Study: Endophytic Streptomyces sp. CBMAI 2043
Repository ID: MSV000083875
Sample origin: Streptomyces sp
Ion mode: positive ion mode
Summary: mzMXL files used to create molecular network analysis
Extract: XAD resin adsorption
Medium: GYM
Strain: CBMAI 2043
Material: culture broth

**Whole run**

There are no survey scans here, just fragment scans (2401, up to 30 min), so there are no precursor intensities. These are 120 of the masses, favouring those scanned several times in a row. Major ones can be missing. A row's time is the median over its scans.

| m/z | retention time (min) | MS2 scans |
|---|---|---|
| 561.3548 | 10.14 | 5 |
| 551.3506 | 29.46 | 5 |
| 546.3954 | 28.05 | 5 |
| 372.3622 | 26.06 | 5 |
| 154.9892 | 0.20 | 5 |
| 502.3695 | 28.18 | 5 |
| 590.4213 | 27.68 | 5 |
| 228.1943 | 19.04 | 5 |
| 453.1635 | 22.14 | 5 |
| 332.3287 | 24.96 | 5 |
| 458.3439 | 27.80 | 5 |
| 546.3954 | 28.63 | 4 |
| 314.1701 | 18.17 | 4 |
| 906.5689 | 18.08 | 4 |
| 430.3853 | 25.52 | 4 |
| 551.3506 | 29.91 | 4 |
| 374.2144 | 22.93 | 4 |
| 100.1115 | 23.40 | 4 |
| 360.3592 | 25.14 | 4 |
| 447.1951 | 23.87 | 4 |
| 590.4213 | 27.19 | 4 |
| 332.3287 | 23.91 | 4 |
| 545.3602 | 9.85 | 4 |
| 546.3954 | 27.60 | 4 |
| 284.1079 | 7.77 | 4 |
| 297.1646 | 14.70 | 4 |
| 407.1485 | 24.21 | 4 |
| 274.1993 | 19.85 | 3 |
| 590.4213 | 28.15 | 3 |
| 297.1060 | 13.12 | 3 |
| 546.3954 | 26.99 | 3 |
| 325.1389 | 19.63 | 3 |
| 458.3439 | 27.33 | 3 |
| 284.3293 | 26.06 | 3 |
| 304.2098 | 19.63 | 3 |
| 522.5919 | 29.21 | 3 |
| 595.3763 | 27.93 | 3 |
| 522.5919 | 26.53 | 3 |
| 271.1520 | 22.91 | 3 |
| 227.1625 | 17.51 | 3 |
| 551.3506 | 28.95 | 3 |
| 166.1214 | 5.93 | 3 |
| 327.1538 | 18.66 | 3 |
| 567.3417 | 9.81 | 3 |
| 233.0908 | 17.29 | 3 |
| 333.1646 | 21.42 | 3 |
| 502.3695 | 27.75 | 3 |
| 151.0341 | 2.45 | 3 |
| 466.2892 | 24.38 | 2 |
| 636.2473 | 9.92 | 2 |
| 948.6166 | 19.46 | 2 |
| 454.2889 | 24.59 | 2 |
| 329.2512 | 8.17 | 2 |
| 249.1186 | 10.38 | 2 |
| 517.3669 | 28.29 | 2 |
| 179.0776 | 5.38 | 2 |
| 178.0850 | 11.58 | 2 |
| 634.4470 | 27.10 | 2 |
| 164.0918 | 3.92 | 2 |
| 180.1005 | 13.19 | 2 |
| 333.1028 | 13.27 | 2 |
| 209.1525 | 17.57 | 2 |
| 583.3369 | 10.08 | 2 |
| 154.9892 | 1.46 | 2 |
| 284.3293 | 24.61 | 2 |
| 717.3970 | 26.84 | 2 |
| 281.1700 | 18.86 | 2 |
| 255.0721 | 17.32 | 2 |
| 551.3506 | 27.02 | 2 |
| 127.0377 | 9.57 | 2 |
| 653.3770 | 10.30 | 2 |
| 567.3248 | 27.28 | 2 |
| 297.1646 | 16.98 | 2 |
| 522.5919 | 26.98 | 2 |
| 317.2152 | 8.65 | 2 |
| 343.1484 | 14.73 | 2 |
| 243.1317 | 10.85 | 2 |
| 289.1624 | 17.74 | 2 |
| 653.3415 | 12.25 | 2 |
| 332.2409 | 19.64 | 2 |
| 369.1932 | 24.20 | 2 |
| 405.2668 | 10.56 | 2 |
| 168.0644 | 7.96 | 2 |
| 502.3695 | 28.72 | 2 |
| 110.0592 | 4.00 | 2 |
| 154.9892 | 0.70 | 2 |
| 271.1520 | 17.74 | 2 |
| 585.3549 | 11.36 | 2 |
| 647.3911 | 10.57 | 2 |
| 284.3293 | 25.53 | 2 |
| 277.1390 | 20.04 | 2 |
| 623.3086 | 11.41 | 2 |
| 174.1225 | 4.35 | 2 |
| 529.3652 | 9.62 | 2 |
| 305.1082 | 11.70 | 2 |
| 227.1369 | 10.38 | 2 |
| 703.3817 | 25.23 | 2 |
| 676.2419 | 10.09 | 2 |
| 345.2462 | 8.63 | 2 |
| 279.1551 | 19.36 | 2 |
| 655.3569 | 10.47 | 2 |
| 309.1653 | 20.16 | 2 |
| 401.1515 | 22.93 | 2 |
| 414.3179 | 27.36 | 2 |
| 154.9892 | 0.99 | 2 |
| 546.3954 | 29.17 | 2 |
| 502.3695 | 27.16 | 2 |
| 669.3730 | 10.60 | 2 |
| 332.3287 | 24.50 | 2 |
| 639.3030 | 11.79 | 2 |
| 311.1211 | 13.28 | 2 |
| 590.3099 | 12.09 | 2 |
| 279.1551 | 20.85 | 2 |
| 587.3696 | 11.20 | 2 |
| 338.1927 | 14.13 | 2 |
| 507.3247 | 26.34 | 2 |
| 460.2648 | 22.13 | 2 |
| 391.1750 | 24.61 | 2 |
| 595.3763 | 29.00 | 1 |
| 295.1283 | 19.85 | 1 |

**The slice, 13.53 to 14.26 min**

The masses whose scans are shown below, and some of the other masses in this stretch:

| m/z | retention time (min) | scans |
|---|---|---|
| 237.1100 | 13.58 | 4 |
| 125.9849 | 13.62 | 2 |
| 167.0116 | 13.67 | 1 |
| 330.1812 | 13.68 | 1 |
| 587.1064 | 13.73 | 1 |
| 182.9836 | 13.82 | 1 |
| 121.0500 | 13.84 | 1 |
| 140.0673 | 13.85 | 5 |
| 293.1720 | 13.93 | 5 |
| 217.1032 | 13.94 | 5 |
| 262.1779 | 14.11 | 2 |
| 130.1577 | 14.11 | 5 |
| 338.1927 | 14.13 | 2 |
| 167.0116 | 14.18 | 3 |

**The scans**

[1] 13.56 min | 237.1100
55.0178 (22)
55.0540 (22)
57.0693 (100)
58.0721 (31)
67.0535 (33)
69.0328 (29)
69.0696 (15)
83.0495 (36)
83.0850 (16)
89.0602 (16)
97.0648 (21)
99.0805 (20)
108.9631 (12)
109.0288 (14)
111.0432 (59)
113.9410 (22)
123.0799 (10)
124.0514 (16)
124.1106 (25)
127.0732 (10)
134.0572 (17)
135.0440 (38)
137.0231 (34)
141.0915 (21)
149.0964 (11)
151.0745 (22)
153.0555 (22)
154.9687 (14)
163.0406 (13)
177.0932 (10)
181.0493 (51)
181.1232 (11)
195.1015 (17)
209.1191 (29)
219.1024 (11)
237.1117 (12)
Likely formula C13H16O4 ([M+H]+, ion C13H17O4+). Confidence 0.91.
Peaks:
- 237.1117 precursor
- 219.1024 C13H15O3+
- 195.1015 C11H15O3+
- 181.1232 C11H17O2+
- 181.0493 C9H9O4+
- 153.0555 C8H9O3+
- 151.0745 C9H11O2+
- 149.0964 C10H13O+
- 141.0915 C8H13O2+
- 137.0231 C7H5O3+
- 135.0440 C8H7O2+
- 124.0514 C7H8O2+•
- 123.0799 C8H11O+
- 111.0432 C6H7O2+
- 109.0288 C6H5O2+
- 99.0805 C6H11O+
- 97.0648 C6H9O+
- 89.0602 C4H9O2+
- 83.0850 C6H11+
- 83.0495 C5H7O+
- 69.0696 C5H9+
- 69.0328 C4H5O+
- 67.0535 C5H7+
- 57.0693 C4H9+
- 55.0540 C4H7+
- 55.0178 C3H3O+

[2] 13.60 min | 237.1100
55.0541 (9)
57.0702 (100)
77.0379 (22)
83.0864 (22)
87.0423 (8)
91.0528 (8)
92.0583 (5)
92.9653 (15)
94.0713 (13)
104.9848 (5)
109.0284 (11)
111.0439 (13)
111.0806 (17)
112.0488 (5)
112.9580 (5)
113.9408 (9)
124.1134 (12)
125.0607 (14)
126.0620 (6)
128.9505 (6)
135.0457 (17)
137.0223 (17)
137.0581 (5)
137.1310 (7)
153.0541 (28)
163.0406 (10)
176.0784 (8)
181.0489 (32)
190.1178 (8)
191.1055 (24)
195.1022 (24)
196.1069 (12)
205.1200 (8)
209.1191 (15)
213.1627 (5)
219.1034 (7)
The ion is C13H17O4+. Confidence 0.99.
Peaks:
- 195.1022 C11H15O3+
- 181.0489 C9H9O4+
- 153.0541 C8H9O3+
- 125.0607 C7H9O2+
- 111.0806 C7H11O+
- 111.0439 C6H7O2+
- 109.0284 C6H5O2+
- 83.0864 C6H11+
- 77.0379 C6H5+
- 57.0702 C4H9+
- 55.0541 C4H7+

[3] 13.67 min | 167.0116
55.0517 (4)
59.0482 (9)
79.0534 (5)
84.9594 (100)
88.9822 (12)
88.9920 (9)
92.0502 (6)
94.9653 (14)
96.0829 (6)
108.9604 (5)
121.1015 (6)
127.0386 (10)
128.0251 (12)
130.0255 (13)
No confident match or formula.

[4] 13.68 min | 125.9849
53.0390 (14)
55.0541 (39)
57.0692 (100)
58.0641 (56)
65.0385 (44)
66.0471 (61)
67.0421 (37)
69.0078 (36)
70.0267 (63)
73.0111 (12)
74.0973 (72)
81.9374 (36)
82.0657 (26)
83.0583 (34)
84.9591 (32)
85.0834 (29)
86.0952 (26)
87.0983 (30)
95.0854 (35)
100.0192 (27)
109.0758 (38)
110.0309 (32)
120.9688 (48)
No annotation.

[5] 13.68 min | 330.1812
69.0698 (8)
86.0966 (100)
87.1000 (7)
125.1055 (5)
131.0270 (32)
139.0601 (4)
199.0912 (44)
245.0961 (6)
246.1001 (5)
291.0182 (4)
Small ions: 86.0966 C5H12N+, 69.0698 C5H9+. Commonly read as 86.0966 (leucine or isoleucine immonium), though other structures fit. Tentative formulas, best first: C15H28N3O3S+ 0.19.

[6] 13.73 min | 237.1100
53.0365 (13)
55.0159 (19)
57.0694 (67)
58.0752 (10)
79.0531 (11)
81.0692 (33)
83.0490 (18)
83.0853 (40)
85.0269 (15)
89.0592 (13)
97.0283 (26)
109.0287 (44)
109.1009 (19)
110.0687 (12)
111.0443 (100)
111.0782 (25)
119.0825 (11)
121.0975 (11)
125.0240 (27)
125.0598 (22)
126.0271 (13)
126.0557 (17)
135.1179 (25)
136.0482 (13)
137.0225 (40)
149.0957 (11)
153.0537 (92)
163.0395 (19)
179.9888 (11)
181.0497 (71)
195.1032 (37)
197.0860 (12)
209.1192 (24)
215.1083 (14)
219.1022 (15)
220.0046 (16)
The ion is C13H17O4+. Confidence 0.98.
Peaks:
- 219.1022 C13H15O3+
- 181.0497 C9H9O4+
- 163.0395 C9H7O3+
- 153.0537 C8H9O3+
- 149.0957 C10H13O+
- 137.0225 C7H5O3+
- 135.1179 C10H15+
- 125.0598 C7H9O2+
- 125.0240 C6H5O3+
- 111.0443 C6H7O2+
- 109.1009 C8H13+
- 109.0287 C6H5O2+
- 97.0283 C5H5O2+
- 89.0592 C4H9O2+
- 83.0853 C6H11+
- 83.0490 C5H7O+
- 81.0692 C6H9+
- 57.0694 C4H9+
Structure candidates for C13H16O4 [M+H]+, most likely first:
- COc1cc2c(cc1OC)C(=O)CC(C)(C)O2: 0.19
- 2,4-dihydroxy-6-methoxy-3-(3-methylbut-2-enyl)benzaldehyde, COc1cc(O)c(CC=C(C)C)c(O)c1C=O: 0.07
- 6,7-dimethoxy-2,3-dimethyl-2,3-dihydrochromen-4-one, COc1cc2c(cc1OC)C(=O)C(C)C(C)O2: 0.06
- not listed: 0.68

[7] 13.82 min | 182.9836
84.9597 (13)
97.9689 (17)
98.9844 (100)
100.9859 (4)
Reads as inorganic or metal-containing ion. Confidence 0.80.

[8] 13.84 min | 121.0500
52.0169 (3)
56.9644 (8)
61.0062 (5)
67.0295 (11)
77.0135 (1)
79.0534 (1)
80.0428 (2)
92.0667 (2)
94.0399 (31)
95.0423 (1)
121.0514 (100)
Tentatively Purine, c1ncc2nc[nH]c2n1 (C5H4N4, [M+H]+). Confidence 0.69.
Peaks:
- 121.0514 precursor
- 94.0399 C4H4N3+
- 77.0135 C4HN2+
- 67.0295 C3H3N2+
Structure candidates for C5H4N4 [M+H]+, most likely first:
- Purine, c1ncc2nc[nH]c2n1: 0.69
- 2,4,7,8-tetrazabicyclo[4.2.1]nona-1(8),2,4,6(9)-tetraene, C1=NC=Nc2cc1[nH]n2: 0.03
- not listed: 0.28

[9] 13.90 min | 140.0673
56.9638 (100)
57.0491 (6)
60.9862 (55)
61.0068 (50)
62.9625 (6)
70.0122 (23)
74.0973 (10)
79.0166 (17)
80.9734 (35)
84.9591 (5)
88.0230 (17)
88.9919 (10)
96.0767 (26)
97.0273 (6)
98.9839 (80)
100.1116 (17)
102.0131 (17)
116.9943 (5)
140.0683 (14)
Unassigned.

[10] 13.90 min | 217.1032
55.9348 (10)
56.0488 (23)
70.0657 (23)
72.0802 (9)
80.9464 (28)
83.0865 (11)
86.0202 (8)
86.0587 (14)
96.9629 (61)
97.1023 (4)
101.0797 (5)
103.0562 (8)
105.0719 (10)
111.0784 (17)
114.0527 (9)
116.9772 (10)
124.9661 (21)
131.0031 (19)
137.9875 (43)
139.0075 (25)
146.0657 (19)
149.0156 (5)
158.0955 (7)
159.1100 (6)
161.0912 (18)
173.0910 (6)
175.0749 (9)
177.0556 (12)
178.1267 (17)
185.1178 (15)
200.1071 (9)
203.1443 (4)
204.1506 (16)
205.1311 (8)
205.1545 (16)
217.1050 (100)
No confident match or formula.

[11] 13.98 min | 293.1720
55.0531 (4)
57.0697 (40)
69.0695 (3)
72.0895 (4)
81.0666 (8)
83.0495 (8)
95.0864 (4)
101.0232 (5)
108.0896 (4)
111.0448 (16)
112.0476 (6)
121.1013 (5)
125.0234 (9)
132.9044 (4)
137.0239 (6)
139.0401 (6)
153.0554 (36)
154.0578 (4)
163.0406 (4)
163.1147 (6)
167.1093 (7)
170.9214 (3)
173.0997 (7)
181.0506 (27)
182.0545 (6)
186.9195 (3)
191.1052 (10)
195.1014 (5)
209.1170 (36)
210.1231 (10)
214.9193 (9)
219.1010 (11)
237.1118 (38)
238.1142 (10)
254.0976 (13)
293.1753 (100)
Mass differences fit C4H8 to 237.1118. Tentative formulas, best first: C17H25O4+ 0.79. The first would be C17H24O4 as [M+H]+. If C17H25O4+: fragments: 237.1118 C13H17O4+, 219.1010 C13H15O3+, 209.1170 C12H17O3+, 195.1014 C11H15O3+, 181.0506 C9H9O4+, 153.0554 C8H9O3+, 137.0239 C7H5O3+, 125.0234 C6H5O3+, 121.1013 C9H13+, 111.0448 C6H7O2+, 101.0232 C4H5O3+, 95.0864 C7H11+, 83.0495 C5H7O+, 69.0695 C5H9+, 57.0697 C4H9+. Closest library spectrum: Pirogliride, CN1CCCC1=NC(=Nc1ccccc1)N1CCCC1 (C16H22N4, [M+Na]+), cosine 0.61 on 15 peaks; too weak to name it.

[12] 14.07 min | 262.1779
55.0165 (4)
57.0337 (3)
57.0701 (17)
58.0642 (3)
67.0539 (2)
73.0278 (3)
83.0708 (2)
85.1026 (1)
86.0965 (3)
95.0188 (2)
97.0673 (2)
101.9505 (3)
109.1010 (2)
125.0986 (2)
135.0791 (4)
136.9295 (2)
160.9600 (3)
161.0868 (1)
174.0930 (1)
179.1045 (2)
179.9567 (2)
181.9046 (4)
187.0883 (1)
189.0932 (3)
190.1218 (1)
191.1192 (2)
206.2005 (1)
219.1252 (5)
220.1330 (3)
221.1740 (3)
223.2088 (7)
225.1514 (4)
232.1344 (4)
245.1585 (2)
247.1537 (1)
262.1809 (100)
The ion is C16H24NO2+. Confidence 0.97.
Peaks:
- 262.1809 precursor
- 232.1344 C14H18NO2+
- 225.1514 C16H19N+•
- 220.1330 C13H18NO2+
- 219.1252 C13H17NO2+•
- 190.1218 C12H16NO+
- 109.1010 C8H13+
- 86.0965 C5H12N+
- 73.0278 C3H5O2+
- 67.0539 C5H7+
- 58.0642 C3H8N+
- 57.0701 C4H9+
- 57.0337 C3H5O+

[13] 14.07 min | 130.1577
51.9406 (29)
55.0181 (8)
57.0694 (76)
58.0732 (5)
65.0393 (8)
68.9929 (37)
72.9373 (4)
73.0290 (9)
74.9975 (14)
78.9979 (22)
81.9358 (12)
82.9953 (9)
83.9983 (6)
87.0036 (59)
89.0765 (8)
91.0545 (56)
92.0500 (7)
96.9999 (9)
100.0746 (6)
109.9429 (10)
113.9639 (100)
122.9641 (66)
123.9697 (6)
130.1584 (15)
Ion formula probably C8H20N+. Some main peaks are unassigned, so the spectrum may be mixed.

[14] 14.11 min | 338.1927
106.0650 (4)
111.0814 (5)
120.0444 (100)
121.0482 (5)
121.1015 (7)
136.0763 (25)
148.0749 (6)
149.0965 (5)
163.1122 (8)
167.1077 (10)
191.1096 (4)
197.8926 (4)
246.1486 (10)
Likely CC(CC(C)C(O)C(C)C(=O)O)C(O)CC(=O)c1ccc(N)cc1 (C18H27NO5, [M+H]+). Confidence 0.76. Likely class: Organooxygen compounds.
Peaks:
- 246.1486 C15H20NO2+
- 167.1077 C10H15O2+
- 163.1122 C11H15O+
- 149.0965 C10H13O+
- 148.0749 C9H10NO+
- 136.0763 C8H10NO+
- 121.1015 C9H13+
- 120.0444 C7H6NO+
- 111.0814 C7H11O+
- 106.0650 C7H8N+
Structure candidates for C18H27NO5 [M+H]+, most likely first:
- CC(CC(C)C(O)C(C)C(=O)O)C(O)CC(=O)c1ccc(N)cc1: 0.76
- not listed: 0.24

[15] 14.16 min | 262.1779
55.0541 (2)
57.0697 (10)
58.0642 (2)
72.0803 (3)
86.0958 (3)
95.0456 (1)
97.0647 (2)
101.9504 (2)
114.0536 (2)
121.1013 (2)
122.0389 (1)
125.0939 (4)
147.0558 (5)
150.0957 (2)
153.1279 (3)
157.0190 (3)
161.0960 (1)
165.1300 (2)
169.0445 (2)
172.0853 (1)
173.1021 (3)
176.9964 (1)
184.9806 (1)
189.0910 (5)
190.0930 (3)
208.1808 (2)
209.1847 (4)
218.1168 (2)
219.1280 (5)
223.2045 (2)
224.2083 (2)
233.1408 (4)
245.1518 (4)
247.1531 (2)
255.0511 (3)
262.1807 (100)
The ion is C16H24NO2+.

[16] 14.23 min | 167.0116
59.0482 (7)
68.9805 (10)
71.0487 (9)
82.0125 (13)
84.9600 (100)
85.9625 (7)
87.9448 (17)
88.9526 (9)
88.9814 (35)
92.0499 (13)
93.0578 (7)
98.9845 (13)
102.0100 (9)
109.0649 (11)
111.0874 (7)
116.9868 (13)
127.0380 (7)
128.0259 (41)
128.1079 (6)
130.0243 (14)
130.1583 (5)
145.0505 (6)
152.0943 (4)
Small ions: 92.0499 C6H6N+.

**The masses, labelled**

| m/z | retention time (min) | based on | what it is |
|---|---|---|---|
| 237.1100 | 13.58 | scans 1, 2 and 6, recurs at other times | probably C13H16O4 [M+H]+ (perhaps background, or a peak's tail) |
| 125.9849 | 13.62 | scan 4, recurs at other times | unlabelled (perhaps background, or a peak's tail) |
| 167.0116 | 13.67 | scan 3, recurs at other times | unlabelled (perhaps background, or a peak's tail) |
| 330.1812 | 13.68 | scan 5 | unlabelled |
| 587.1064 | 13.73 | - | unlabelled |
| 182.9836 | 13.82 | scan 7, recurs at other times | probably an inorganic or metal-containing ion (perhaps background, or a peak's tail) |
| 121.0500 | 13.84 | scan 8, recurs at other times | tentatively Purine, C5H4N4 [M+H]+ (perhaps background, or a peak's tail) |
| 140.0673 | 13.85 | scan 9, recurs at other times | unlabelled (perhaps background, or a peak's tail) |
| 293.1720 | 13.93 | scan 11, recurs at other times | unlabelled (perhaps background, or a peak's tail) |
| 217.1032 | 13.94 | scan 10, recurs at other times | unlabelled (perhaps background, or a peak's tail) |
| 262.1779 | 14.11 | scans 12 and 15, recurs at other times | C16H24NO2+ (perhaps background, or a peak's tail) |
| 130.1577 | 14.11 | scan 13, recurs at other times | tentatively C8H20N+ (the spectrum may be mixed) (perhaps background, or a peak's tail) |
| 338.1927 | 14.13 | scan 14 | likely CC(CC(C)C(O)C(C)C(=O)O)C(O)CC(=O)c1ccc(N)cc1, C18H27NO5 [M+H]+ |
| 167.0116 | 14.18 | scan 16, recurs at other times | unlabelled (perhaps background, or a peak's tail) |